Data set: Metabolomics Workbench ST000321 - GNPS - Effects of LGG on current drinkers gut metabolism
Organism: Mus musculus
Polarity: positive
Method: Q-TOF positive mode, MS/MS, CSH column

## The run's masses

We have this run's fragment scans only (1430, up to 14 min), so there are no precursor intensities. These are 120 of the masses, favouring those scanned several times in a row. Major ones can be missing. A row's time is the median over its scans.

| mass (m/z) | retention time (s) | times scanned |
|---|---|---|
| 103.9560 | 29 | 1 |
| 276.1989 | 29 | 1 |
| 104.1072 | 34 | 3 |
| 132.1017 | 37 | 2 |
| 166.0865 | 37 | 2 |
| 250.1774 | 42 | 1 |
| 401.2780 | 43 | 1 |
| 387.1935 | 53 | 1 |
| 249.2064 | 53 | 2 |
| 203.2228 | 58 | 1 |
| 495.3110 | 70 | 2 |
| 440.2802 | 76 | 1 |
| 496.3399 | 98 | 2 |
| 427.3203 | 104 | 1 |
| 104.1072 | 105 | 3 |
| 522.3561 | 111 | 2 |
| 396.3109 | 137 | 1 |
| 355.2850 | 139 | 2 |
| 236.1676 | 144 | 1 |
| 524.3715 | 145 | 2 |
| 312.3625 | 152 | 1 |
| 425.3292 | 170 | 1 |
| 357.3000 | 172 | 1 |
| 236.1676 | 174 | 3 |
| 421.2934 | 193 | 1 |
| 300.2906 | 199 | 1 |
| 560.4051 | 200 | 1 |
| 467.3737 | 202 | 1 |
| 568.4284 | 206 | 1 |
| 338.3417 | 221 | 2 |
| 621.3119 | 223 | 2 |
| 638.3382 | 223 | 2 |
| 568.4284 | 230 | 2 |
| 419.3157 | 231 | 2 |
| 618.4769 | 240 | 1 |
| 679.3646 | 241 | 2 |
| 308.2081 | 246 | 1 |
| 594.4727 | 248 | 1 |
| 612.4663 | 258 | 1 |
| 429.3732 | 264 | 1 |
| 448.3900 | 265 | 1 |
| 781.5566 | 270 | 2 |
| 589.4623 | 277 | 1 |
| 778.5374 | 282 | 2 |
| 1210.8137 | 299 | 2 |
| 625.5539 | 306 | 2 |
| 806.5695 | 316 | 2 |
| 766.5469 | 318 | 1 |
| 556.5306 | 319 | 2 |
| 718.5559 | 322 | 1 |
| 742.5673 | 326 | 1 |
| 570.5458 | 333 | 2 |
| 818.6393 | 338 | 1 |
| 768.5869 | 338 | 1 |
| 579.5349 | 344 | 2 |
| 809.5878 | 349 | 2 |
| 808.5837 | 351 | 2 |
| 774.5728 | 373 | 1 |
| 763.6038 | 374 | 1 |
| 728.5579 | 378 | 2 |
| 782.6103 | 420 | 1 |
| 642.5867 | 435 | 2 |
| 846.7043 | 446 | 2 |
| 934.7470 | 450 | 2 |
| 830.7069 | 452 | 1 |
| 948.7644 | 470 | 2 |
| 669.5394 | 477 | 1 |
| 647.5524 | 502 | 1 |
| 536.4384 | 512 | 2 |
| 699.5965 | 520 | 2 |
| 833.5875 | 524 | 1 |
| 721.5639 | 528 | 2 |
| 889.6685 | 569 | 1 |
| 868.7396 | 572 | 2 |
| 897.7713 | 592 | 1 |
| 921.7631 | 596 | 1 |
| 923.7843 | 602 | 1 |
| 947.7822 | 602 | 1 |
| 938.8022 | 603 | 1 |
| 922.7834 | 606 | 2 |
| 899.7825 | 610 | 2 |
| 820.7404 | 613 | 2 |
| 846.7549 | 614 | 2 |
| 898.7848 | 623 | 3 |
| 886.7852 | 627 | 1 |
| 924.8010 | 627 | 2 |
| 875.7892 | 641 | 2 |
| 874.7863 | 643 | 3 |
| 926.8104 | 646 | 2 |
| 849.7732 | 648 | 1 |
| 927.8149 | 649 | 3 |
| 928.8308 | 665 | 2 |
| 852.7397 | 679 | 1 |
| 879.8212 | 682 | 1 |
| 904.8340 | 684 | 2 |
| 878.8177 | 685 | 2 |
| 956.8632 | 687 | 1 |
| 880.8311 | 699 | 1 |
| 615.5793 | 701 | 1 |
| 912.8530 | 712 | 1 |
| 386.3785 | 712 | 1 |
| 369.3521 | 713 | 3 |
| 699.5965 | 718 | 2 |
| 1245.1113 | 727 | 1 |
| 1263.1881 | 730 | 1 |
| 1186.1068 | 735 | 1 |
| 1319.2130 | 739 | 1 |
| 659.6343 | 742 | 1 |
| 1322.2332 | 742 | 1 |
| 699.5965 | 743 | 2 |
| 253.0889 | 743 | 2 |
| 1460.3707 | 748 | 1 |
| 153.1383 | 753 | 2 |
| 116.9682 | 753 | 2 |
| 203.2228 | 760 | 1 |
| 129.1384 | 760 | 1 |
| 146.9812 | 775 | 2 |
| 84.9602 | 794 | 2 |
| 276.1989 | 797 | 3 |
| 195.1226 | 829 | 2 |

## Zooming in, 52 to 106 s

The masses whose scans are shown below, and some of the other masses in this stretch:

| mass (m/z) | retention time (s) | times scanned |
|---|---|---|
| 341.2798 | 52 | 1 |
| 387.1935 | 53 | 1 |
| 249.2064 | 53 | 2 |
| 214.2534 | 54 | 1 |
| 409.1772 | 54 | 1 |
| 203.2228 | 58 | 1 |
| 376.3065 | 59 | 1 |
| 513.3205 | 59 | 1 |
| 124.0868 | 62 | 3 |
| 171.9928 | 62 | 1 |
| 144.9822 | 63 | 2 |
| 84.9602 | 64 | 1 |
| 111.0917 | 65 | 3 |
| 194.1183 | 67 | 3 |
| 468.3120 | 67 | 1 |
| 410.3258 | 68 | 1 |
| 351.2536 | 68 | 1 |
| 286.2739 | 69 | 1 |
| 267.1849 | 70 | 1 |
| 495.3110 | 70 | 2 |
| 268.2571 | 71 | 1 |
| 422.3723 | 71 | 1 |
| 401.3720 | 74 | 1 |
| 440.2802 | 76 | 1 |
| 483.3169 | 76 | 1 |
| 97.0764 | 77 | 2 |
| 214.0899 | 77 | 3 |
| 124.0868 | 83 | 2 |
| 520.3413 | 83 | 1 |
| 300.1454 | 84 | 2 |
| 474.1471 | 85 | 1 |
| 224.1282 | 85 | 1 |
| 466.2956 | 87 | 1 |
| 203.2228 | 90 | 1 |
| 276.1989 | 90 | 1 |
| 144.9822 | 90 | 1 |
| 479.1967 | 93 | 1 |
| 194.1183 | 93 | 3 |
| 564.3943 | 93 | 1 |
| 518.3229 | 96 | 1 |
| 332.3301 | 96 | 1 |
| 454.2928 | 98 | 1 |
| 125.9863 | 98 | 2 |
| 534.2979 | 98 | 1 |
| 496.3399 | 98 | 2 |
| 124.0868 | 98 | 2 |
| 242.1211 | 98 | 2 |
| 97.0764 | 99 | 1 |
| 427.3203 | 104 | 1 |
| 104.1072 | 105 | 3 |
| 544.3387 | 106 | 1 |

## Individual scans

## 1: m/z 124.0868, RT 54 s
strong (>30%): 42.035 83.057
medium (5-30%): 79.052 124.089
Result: Ion formula C6H10N3+; adduct and structure open. This scan alone may not settle the call.

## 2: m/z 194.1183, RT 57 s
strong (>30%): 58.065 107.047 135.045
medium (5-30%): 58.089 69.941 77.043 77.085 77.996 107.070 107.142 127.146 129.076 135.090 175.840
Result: Ion formula C11H16NO2+; adduct and structure open. This scan alone may not settle the call. Much of the strong signal is not assigned to this ion.

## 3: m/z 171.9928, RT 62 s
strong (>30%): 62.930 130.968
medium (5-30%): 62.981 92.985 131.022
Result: Likely inorganic or metal-containing ion.

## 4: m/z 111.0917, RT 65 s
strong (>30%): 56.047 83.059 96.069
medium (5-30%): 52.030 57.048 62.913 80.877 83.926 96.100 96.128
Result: Ion formula C6H11N2+; adduct and structure open.

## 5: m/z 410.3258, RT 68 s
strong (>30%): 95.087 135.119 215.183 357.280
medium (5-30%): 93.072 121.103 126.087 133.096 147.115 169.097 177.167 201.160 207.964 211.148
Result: Tentative composition C24H44NO4+. This scan alone may not settle the call. Much of the strong signal is not assigned to this ion.

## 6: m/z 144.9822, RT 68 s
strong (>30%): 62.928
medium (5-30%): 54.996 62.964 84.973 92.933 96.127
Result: Likely inorganic or metal-containing ion.

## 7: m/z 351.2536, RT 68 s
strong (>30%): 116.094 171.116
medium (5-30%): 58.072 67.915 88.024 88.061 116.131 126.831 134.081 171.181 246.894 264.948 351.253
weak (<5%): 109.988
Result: Fragments with one fitting formula: 134.081 C5H12NO3+.

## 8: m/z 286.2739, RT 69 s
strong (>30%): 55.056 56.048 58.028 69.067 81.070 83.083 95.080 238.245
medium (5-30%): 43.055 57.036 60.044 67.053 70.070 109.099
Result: Ion C17H36NO2+, likely [M+H]+ of C17H35NO2; structure open. Much of the strong signal is not assigned to this ion.

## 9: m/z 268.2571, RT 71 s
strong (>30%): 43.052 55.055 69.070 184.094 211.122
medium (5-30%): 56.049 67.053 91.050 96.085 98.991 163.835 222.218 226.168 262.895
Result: Fragments with one fitting formula: 56.049 C3H6N+.

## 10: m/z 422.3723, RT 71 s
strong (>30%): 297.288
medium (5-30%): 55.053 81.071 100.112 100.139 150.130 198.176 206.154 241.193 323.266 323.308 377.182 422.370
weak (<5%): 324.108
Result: Fragments with one fitting formula: 100.112 C6H14N+, 55.053 C4H7+.

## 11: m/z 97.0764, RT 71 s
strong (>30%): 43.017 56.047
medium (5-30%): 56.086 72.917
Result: Tentative composition C5H9N2+. This scan alone may not settle the call. Much of the strong signal is not assigned to this ion.

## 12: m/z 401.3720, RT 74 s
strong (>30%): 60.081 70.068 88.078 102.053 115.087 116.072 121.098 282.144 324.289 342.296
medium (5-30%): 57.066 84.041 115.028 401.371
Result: Neutral losses: C3H9N to 342.296.

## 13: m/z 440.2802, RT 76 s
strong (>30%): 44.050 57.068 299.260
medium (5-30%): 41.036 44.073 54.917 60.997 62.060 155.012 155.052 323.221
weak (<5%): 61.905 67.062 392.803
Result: Tentative composition C27H38NO4+.
Assigned peaks: 44.050 C2H6N+ | 62.060 C2H8NO+ | 299.260 C21H33N+• | 323.221 C19H31O4+

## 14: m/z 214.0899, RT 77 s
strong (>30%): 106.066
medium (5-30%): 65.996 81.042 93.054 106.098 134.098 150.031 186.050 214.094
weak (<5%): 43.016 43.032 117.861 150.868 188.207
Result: Ion formula C10H16NO2S+; adduct and structure open. This scan alone may not settle the call.

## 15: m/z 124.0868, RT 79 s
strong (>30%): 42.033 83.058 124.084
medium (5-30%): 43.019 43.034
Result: Ion formula C6H10N3+; adduct and structure open.
Assigned peaks: 42.033 C2H4N+

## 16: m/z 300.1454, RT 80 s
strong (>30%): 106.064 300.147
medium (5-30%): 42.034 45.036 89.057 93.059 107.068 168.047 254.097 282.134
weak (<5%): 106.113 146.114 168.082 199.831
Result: Neutral losses: H2O to 282.134. Fragments with one fitting formula: 106.064 C7H8N+, 42.034 C2H4N+.

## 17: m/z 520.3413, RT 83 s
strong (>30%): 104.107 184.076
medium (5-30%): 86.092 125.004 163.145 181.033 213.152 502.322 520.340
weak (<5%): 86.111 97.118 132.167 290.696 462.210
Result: A weak lead: LPC 18:2, C26H50NO7P, [M+H]+. This scan alone may not settle the call.
Assigned peaks: 104.107 C5H14NO+ | 184.076 C12H10NO+ | 520.340 C26H51NO7P+ precursor

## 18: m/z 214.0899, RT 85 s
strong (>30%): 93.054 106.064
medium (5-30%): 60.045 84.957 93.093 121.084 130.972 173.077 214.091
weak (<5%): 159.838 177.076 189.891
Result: Ion C10H16NO2S+, likely [M+H]+ of C10H15NO2S; structure open.
Chance of each structure for C10H15NO2S [M+H]+: CC1(C)C2CCC13CS(=O)(=O)N=C3C2 0.11 | N-ethyl-N-phenylethanesulfonamide, CCN(c1ccccc1)S(=O)(=O)CC 0.04 | other 0.85
Assigned peaks: 60.045 C2H6NO+ | 106.064 C7H8N+

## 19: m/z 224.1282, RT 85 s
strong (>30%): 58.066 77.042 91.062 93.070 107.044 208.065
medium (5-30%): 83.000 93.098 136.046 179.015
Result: Ion formula C12H18NO3+; adduct and structure open.
Assigned peaks: 58.066 C3H8N+ | 93.070 C7H9+

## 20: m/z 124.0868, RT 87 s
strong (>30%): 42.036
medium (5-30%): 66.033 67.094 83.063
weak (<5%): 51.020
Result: Ion formula C6H10N3+; adduct and structure open. This scan alone may not settle the call. Much of the strong signal is not assigned to this ion.

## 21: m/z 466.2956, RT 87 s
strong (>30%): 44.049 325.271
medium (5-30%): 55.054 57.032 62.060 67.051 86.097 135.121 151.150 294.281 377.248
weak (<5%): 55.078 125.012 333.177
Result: Tentative composition C29H40NO4+.

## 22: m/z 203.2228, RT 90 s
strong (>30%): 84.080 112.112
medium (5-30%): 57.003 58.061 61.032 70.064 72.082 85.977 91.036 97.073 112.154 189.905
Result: Tentative composition C10H27N4+. The call may need more than this one scan. Much of the strong signal is not assigned to this ion.

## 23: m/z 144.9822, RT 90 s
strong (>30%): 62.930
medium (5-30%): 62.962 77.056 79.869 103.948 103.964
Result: Likely inorganic or metal-containing ion.

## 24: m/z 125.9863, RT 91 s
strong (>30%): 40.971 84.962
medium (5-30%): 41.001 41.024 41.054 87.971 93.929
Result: Likely inorganic or metal-containing ion.

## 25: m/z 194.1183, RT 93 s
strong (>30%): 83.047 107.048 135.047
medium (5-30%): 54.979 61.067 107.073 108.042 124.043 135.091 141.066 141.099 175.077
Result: Ion formula C11H16NO2+; adduct and structure open. This scan alone may not settle the call. Much of the strong signal is not assigned to this ion.

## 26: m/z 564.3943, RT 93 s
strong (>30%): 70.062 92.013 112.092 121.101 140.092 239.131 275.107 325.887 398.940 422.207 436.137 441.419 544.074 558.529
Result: Fragments with one fitting formula: 140.092 C5H10N5+, 121.101 C9H13+.

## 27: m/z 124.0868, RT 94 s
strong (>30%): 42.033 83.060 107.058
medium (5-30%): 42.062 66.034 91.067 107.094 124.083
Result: Ion formula C6H10N3+; adduct and structure open. This scan alone may not settle the call.
Assigned peaks: 42.033 C2H4N+ | 66.034 C4H4N+ | 83.060 C4H7N2+

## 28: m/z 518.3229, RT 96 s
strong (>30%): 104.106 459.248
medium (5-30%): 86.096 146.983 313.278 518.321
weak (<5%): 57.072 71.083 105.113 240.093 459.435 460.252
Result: [M+Na]+ of LPC 16:0, C24H50NO7P; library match, given at the level the spectrum supports.
Assigned peaks: 86.096 C5H12N+ | 104.106 C5H14NO+ | 146.983 C4H4O4P+ | 459.248 C21H41NaO7P+ | 518.321 C24H50NNaO7P+ precursor

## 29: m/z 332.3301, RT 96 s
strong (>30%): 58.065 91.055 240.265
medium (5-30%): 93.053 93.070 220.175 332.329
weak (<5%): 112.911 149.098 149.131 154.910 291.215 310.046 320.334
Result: Likely Benzyl-dimethyl-tetradecylammonium, CCCCCCCCCCCCCC[N+](C)(C)Cc1ccccc1 or a close isomer (C23H42N, [M]+). This scan alone may not settle the call.
Chance of each structure for C23H42N [M]+: Benzyl-dimethyl-tetradecylammonium, CCCCCCCCCCCCCC[N+](C)(C)Cc1ccccc1 0.27 | other 0.73
Assigned peaks: 58.065 C3H8N+ | 91.055 C7H7+ | 93.070 C7H9+ | 332.329 C23H42N+ precursor

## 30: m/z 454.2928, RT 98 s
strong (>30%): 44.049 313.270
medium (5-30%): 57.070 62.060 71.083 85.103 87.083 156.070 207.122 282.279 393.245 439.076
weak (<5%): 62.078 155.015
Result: Tentative composition C21H45NO7P+. The call may need more than this one scan.

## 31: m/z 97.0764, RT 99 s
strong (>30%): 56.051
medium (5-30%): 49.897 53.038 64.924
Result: Ion formula C5H9N2+; adduct and structure open. This scan alone may not settle the call. Much of the strong signal is not assigned to this ion.

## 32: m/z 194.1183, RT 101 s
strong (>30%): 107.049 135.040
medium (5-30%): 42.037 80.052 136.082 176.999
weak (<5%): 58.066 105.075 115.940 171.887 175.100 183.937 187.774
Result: Tentative composition C11H16NO2+. This scan alone may not settle the call. Much of the strong signal is not assigned to this ion.

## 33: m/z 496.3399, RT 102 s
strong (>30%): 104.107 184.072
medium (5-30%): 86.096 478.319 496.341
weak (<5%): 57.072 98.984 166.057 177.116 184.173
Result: Elutes with scan 28, and the two masses fit one molecule, C24H50NO7P, as [M+Na]+ there and [M+H]+ here. [M+H]+ of LPC 16:0, C24H50NO7P (rule-based lipid annotation).
Assigned peaks: 86.096 C5H12N+ | 104.107 C5H14NO+ | 184.072 C5H15NO4P+ | 496.341 C24H51NO7P+ precursor

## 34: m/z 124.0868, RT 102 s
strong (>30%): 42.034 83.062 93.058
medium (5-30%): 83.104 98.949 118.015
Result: Ion formula C6H10N3+; adduct and structure open.

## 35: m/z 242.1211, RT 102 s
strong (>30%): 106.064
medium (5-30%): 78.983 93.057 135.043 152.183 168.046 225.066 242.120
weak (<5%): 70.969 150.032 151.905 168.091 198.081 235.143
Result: Ion C12H20NO2S+, likely [M+H]+ of C12H19NO2S; structure open. This scan alone may not settle the call.
Assigned peaks: 93.057 C6H7N+• | 106.064 C7H8N+ | 135.043 C8H7O2+ | 168.046 C8H10NOS+ | 242.120 C12H20NO2S+ precursor

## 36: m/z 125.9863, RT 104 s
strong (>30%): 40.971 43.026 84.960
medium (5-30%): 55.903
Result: Likely inorganic or metal-containing ion.

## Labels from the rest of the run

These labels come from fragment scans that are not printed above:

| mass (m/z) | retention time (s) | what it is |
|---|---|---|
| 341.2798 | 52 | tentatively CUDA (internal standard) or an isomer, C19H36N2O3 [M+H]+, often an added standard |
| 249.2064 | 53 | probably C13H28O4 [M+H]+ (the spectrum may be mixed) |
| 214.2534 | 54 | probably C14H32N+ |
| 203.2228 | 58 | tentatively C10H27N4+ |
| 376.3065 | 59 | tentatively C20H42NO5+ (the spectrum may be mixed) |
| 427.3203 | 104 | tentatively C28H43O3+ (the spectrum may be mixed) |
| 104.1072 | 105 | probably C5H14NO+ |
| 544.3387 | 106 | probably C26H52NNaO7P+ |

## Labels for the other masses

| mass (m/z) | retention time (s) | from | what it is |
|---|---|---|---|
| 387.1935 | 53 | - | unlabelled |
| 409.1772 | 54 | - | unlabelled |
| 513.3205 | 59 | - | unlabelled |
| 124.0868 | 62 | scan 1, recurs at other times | probably C6H10N3+ (perhaps background, or a peak's tail) |
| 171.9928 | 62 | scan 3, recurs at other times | probably an inorganic or metal-containing ion (perhaps background, or a peak's tail) |
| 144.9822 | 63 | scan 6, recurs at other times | probably an inorganic or metal-containing ion (perhaps background, or a peak's tail) |
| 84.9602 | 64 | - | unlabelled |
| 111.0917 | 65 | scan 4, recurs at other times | probably C6H11N2+ (perhaps background, or a peak's tail) |
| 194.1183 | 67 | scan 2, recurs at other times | probably C11H16NO2+ (the spectrum may be mixed) (perhaps background, or a peak's tail) |
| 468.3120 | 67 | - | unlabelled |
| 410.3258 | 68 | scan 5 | tentatively C24H44NO4+ (the spectrum may be mixed) |
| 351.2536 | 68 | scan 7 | unlabelled |
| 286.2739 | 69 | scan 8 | probably C17H35NO2 [M+H]+ (the spectrum may be mixed) |
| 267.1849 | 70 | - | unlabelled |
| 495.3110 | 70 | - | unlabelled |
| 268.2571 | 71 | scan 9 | unlabelled |
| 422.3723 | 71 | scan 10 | unlabelled |
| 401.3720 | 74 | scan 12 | unlabelled |
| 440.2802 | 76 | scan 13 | tentatively C27H38NO4+ |
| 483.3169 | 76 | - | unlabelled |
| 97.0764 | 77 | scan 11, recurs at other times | tentatively C5H9N2+ (the spectrum may be mixed) (perhaps background, or a peak's tail) |
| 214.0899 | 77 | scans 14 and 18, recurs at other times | probably C10H15NO2S [M+H]+ (perhaps background, or a peak's tail) |
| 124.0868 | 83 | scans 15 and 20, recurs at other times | C6H10N3+ (perhaps background, or a peak's tail) |
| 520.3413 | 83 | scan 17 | tentatively LPC 18:2, C26H50NO7P [M+H]+ |
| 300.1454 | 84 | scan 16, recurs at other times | unlabelled (perhaps background, or a peak's tail) |
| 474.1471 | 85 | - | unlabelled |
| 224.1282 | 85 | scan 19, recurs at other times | C12H18NO3+ (perhaps background, or a peak's tail) |
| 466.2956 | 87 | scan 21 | tentatively C29H40NO4+ |
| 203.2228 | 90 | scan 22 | tentatively C10H27N4+ (the spectrum may be mixed) |
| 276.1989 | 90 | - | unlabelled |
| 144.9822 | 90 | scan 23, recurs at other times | probably an inorganic or metal-containing ion (perhaps background, or a peak's tail) |
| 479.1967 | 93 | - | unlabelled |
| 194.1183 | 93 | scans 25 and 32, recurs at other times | probably C11H16NO2+ (the spectrum may be mixed) (perhaps background, or a peak's tail) |
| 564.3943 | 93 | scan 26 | unlabelled |
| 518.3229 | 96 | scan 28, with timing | probably [M+Na]+ of the molecule that gives 496.3399 (LPC 16:0) |
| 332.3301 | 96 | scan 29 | likely Benzyl-dimethyl-tetradecylammonium or an isomer, C23H42N [M]+, usually a lab contaminant |
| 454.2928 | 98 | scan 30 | tentatively C21H45NO7P+ |
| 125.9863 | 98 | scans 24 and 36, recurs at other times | probably an inorganic or metal-containing ion (perhaps background, or a peak's tail) |
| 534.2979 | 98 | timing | probably [M+K]+ of the molecule that gives 496.3399 (LPC 16:0) |
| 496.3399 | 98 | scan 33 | LPC 16:0, C24H50NO7P [M+H]+ |
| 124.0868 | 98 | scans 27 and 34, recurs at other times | probably C6H10N3+ (perhaps background, or a peak's tail) |
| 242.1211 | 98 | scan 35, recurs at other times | probably C12H19NO2S [M+H]+ (perhaps background, or a peak's tail) |
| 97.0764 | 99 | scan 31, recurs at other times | probably C5H9N2+ (the spectrum may be mixed) (perhaps background, or a peak's tail) |

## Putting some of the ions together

- At 98 s, 3 masses probably come from one molecule, LPC 16:0 (C24H50NO7P): 496.3399 [M+H]+, 518.3229 [M+Na]+ and 534.2979 [M+K]+.